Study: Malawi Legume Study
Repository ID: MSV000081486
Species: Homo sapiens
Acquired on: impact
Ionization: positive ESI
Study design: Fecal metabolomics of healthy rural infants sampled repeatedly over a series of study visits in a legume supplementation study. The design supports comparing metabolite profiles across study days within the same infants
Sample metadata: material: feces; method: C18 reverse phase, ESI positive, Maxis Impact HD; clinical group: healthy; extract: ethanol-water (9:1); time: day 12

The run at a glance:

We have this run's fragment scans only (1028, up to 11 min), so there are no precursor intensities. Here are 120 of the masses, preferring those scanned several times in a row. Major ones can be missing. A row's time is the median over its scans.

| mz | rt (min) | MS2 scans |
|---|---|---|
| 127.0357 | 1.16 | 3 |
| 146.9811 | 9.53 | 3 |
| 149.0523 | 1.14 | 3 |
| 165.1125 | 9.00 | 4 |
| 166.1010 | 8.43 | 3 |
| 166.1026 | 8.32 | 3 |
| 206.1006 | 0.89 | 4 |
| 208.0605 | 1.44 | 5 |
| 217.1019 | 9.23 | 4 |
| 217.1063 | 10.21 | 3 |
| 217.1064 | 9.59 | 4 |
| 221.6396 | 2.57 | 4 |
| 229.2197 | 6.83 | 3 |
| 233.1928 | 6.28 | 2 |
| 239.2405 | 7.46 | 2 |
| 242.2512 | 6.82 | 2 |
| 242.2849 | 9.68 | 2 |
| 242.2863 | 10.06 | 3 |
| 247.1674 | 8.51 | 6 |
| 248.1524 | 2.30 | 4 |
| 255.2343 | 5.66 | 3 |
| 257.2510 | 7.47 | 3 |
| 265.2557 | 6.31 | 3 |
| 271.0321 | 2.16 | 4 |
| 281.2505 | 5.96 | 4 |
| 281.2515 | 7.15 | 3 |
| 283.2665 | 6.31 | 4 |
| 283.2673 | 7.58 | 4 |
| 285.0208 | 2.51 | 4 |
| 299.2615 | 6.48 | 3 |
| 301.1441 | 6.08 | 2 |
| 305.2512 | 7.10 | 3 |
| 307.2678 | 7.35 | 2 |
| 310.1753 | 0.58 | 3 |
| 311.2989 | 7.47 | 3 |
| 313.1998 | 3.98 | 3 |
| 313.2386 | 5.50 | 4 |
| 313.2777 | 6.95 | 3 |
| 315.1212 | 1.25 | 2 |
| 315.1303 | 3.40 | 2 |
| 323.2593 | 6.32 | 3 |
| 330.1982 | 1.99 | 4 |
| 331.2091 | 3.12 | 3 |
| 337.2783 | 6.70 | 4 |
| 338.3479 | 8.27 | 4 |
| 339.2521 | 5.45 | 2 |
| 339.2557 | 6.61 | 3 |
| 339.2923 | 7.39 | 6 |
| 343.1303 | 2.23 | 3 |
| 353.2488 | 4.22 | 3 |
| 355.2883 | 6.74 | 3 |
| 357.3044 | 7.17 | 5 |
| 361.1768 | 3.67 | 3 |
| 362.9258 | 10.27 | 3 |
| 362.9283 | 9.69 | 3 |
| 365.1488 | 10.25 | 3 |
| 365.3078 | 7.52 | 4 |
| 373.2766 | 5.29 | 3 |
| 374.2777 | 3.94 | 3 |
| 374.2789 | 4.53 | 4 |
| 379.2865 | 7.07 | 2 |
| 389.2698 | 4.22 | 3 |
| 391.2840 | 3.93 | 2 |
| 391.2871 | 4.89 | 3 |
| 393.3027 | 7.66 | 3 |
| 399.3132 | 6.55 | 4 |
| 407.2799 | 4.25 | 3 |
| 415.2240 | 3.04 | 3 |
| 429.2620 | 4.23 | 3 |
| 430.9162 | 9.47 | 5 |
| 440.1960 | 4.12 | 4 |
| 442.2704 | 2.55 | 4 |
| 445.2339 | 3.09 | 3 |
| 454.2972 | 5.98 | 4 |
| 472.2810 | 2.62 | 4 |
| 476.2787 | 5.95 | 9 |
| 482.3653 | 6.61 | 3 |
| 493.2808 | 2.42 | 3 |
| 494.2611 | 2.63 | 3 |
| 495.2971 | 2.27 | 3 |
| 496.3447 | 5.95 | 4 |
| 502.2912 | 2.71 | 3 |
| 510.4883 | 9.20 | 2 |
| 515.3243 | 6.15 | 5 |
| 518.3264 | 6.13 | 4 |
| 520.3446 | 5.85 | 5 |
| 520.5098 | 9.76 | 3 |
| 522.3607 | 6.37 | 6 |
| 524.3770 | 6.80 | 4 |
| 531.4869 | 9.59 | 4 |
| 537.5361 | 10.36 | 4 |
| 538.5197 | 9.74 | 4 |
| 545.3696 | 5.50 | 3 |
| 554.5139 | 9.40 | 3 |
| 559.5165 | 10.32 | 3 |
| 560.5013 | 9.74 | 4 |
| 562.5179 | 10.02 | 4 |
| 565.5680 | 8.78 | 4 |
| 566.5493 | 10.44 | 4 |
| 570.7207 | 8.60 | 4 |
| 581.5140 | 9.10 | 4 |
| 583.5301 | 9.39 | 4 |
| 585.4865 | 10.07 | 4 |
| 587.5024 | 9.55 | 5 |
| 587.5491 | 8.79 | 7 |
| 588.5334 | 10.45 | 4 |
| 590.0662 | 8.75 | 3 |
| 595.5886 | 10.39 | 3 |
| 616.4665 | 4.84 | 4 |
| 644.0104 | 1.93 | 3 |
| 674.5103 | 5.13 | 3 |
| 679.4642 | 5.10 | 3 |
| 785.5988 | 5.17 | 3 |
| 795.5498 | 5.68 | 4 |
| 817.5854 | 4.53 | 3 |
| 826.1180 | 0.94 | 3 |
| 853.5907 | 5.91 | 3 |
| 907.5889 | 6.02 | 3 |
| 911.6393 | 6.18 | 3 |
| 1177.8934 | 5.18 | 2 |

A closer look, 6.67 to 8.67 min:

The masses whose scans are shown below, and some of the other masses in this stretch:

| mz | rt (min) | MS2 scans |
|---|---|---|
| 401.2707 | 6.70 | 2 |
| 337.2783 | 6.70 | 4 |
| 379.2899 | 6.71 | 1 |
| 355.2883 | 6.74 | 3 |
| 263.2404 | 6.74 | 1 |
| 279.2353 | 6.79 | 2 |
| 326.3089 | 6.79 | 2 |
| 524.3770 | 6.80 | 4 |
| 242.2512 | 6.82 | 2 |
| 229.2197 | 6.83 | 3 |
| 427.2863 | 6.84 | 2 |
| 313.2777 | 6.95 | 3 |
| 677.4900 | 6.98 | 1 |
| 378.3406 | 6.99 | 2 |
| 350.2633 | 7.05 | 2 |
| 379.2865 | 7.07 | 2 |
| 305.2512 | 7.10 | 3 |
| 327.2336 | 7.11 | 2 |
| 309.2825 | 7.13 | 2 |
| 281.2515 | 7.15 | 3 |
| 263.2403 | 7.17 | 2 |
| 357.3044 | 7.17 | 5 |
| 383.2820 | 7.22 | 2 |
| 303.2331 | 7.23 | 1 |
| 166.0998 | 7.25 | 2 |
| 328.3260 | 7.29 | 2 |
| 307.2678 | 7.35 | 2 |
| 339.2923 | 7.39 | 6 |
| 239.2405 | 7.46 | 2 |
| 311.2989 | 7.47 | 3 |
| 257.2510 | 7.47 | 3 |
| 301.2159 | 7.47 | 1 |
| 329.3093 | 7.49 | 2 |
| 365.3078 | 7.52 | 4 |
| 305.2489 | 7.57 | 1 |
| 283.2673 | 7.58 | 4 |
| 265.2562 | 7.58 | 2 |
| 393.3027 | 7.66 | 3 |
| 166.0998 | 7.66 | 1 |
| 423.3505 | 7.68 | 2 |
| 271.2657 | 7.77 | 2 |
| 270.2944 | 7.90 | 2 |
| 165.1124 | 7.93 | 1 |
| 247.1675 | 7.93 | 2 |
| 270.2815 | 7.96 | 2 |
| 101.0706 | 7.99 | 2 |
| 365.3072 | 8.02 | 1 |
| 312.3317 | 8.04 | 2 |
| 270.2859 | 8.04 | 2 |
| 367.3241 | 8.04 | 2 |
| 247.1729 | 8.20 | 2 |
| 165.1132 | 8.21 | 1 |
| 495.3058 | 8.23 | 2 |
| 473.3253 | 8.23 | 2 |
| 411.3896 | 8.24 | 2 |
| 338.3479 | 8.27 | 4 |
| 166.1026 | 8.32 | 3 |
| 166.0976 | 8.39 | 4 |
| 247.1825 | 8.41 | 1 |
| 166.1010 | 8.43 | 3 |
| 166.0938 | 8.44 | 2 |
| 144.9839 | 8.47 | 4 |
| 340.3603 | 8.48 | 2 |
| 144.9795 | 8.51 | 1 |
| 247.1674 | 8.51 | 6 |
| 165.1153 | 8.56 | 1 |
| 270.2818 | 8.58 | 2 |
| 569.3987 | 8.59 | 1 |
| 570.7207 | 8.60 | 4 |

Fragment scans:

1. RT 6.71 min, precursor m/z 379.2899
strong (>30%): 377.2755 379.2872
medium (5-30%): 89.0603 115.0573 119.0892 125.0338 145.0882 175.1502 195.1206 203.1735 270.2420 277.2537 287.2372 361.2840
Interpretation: Fragments with one fitting formula: 89.0603 C4H9O2+.

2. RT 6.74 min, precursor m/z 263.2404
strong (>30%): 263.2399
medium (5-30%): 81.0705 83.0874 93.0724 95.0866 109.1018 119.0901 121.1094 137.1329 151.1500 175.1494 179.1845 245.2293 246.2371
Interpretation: Losses from the precursor: H2O to 245.2293.

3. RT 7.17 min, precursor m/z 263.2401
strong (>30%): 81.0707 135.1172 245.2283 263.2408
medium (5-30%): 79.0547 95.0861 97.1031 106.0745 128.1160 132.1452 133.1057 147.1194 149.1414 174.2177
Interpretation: Losses from the precursor: H2O to 245.2283.

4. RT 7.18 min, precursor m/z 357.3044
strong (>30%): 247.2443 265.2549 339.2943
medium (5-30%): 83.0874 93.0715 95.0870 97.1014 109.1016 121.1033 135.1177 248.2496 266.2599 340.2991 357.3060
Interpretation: Losses from the precursor: H2O to 339.2943. Fragments with one fitting formula: 135.1177 C10H15+, 109.1016 C8H13+, 97.1014 C7H13+.

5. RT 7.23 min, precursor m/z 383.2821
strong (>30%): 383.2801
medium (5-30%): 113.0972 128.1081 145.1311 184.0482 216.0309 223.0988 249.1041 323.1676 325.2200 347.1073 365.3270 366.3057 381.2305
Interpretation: Tentative composition C22H39O5+. A better scan would help confirm this.

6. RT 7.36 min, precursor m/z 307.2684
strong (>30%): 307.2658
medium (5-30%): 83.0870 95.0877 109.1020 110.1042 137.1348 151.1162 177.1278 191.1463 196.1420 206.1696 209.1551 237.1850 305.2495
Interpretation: No annotation.

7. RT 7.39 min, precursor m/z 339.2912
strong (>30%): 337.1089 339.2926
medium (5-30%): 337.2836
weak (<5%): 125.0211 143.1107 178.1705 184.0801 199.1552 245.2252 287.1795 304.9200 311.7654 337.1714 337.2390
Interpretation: Tentative composition C21H39O3+. A better scan would help confirm this. Some main peaks are unassigned, so the spectrum may be mixed.

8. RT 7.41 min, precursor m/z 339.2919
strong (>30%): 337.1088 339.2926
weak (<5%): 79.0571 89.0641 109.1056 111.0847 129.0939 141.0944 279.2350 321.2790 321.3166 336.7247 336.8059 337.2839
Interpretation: Tentative composition C21H39O3+. A better scan would help confirm this. Some main peaks are unassigned, so the spectrum may be mixed.

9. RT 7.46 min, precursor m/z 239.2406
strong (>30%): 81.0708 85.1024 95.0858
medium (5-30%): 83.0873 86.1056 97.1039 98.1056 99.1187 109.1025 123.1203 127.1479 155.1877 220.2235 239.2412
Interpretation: Unknown.

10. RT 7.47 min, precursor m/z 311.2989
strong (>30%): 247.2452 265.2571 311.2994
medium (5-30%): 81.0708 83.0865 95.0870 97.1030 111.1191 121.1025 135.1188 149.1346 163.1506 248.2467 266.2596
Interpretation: Losses from the precursor: C2H6O to 265.2571. Fragments with one fitting formula: 83.0865 C6H11+, 81.0708 C6H9+.

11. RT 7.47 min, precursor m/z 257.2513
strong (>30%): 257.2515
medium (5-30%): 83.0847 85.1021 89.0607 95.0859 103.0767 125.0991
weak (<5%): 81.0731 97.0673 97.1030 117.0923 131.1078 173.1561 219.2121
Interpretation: No confident match or formula.

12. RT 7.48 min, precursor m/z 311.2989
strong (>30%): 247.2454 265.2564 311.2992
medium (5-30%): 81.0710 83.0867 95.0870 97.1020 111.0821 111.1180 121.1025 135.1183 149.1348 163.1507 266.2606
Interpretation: Losses from the precursor: C2H6O to 265.2564. Fragments with one fitting formula: 111.1180 C8H15+, 97.1020 C7H13+, 83.0867 C6H11+, 81.0710 C6H9+.

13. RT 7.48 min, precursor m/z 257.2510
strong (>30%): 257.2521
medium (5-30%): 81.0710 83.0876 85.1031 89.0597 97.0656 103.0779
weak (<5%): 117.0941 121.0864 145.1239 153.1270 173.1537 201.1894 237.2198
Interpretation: Losses from the precursor: C4H8 to 201.1894.

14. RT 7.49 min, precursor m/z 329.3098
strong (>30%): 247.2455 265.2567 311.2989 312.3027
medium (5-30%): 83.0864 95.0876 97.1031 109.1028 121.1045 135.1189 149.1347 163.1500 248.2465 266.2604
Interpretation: Losses from the precursor: H2O to 311.2989. Fragments with one fitting formula: 83.0864 C6H11+.

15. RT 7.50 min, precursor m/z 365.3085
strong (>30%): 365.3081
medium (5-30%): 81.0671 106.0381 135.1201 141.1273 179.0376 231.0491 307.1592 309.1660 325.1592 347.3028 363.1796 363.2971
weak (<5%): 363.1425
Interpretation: Tentative composition C23H41O3+. A better scan would help confirm this.

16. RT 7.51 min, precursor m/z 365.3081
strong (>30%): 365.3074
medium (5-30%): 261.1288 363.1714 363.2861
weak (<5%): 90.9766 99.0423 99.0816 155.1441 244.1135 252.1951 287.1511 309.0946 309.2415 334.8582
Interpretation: Tentative composition C23H41O3+. A better scan would help confirm this.

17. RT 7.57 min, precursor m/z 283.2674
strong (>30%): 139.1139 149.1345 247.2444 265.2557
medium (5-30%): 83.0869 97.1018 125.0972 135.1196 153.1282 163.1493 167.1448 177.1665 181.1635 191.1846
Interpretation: Losses from the precursor: H2O to 265.2557.

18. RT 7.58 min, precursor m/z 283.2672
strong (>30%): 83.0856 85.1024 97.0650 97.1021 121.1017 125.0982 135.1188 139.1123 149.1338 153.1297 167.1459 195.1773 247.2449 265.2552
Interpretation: Losses from the precursor: H2O to 265.2552, 2 H2O to 247.2449. Fragments with one fitting formula: 83.0856 C6H11+.

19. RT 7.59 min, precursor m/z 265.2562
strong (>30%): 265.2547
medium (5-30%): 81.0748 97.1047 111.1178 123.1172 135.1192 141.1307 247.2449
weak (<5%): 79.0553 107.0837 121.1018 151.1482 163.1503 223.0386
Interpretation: Losses from the precursor: H2O to 247.2449.

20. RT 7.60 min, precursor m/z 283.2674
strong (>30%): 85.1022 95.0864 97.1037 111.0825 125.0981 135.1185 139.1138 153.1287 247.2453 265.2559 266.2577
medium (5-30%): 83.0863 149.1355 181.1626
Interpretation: Losses from the precursor: H2O to 265.2559, 2 H2O to 247.2453. Fragments with one fitting formula: 83.0863 C6H11+.

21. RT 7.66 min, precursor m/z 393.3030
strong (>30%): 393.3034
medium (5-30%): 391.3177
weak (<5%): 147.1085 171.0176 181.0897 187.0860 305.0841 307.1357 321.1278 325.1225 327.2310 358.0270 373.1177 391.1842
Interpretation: Tentative composition C24H41O4+. A better scan would help confirm this.

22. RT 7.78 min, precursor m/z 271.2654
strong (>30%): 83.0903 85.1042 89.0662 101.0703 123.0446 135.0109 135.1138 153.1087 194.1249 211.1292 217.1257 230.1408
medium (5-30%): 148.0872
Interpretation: The ion is C17H35O2+. A better scan would help confirm this.

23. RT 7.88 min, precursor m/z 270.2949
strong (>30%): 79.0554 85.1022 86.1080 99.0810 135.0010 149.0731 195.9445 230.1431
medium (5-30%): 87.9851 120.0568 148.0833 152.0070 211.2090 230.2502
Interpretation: Unknown.

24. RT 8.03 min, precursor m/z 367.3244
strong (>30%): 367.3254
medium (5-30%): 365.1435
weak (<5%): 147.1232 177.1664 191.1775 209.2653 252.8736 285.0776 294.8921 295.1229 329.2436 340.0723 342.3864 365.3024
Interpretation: Fragments with one fitting formula: 147.1232 C5H15N4O+.

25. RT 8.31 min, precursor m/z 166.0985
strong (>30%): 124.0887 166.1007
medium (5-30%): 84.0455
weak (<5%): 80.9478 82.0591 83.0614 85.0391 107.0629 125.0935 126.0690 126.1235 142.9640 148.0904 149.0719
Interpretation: Ranked ion formulas (unconfirmed): C8H12N3O+ 0.77. Top candidate: [M+H]+ of C8H11N3O. Under C8H12N3O+: assigned product ions: 85.0391 C3H5N2O+, 84.0455 C4H6NO+. Losses from the precursor: C2H2O to 124.0887.

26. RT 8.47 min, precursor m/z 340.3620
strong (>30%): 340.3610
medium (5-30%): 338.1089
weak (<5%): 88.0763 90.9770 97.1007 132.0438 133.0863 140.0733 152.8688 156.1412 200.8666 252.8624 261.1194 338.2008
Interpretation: Fragments with one fitting formula: 97.1007 C7H13+, 88.0763 C4H10NO+.

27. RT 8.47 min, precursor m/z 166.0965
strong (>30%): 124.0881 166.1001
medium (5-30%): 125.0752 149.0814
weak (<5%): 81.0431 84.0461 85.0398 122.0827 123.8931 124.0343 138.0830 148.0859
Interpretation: Ranked ion formulas (unconfirmed): C8H12N3O+ 0.24.

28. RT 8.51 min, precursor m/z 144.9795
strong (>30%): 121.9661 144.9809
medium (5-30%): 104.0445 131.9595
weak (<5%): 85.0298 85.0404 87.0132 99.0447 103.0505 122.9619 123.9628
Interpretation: Likely inorganic or metal-containing ion.

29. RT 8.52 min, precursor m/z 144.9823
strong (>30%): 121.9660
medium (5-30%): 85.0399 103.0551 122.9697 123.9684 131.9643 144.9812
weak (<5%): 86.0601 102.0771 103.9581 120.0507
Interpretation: Likely inorganic or metal-containing ion.

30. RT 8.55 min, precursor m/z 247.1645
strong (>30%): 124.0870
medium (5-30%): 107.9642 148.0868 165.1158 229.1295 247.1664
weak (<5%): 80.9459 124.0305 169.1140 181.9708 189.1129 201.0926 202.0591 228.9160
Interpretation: Tentative composition C11H23N2O4+.
Peaks: 247.1664: C11H23N2O4+ (precursor); 189.1129: C9H17O4+ loss of C2H6N2

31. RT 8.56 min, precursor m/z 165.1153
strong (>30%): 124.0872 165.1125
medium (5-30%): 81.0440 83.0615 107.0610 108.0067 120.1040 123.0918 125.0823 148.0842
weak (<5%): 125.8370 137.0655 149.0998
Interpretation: Fragments with one fitting formula: 123.0918 C7H11N2+, 83.0615 C4H7N2+.

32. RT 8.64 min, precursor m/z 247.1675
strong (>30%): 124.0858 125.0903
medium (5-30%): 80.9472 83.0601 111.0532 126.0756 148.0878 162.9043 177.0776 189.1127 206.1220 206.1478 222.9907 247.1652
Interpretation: Tentative composition C12H19N6+. A better scan would help confirm this.
Peaks: 247.1652: C12H19N6+ (precursor); 189.1127: C10H13N4+ loss of C2H6N2; 148.0878: C8H10N3+ loss of C4H9N3; 124.0858: C6H10N3+ loss of C6H9N3; 83.0601: C4H7N2+ loss of C8H12N4

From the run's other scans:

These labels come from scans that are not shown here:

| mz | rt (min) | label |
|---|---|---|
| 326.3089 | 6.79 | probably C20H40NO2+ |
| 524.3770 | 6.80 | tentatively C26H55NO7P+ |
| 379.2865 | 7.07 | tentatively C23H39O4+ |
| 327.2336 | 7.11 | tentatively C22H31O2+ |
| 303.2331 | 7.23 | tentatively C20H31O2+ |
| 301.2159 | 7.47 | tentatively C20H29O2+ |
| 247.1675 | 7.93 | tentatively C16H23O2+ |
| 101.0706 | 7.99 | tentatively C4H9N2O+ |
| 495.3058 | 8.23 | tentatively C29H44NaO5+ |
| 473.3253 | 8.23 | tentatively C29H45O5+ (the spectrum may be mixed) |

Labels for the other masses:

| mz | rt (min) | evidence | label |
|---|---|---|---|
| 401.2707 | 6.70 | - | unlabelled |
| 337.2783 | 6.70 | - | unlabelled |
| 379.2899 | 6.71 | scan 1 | unlabelled |
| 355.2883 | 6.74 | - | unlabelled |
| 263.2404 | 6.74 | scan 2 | unlabelled |
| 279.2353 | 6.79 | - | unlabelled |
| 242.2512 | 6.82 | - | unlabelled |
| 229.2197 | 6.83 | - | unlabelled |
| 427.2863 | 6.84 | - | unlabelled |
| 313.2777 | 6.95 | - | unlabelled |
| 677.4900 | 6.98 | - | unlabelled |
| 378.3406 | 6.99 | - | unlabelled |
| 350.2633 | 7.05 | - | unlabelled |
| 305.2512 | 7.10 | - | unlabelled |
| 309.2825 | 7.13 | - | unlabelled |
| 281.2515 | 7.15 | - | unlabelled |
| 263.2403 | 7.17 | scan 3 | unlabelled |
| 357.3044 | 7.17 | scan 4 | unlabelled |
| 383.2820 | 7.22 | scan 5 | tentatively C22H39O5+ |
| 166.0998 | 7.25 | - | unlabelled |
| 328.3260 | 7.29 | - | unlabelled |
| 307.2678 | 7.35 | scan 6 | unlabelled |
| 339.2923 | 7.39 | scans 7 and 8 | tentatively C21H39O3+ (the spectrum may be mixed) |
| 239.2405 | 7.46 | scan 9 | unlabelled |
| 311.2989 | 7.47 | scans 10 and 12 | unlabelled |
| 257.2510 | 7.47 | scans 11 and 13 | unlabelled |
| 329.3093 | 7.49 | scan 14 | unlabelled |
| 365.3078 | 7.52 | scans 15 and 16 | tentatively C23H41O3+ |
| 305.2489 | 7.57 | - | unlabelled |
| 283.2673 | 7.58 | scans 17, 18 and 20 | unlabelled |
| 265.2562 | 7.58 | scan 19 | unlabelled |
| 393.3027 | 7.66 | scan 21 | tentatively C24H41O4+ |
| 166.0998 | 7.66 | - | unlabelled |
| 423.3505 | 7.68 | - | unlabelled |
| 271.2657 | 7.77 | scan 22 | probably C17H35O2+ |
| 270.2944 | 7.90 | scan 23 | unlabelled |
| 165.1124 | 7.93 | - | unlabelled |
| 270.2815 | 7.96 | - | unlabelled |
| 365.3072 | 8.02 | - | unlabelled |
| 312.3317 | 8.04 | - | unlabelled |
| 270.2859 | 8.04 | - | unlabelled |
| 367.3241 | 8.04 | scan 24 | unlabelled |
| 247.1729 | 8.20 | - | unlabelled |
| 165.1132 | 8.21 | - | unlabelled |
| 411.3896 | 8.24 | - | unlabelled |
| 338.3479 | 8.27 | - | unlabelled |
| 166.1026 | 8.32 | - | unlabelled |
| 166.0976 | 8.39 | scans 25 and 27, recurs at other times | unlabelled (perhaps background, or a peak's tail) |
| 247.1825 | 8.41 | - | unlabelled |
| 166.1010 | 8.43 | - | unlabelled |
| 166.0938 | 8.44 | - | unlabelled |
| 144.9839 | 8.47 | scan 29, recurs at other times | probably an inorganic or metal-containing ion (perhaps background, or a peak's tail) |
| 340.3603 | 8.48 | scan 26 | unlabelled |
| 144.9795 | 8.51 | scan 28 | probably an inorganic or metal-containing ion |
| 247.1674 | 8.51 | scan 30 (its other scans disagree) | tentatively C11H23N2O4+ |
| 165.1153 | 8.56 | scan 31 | unlabelled |
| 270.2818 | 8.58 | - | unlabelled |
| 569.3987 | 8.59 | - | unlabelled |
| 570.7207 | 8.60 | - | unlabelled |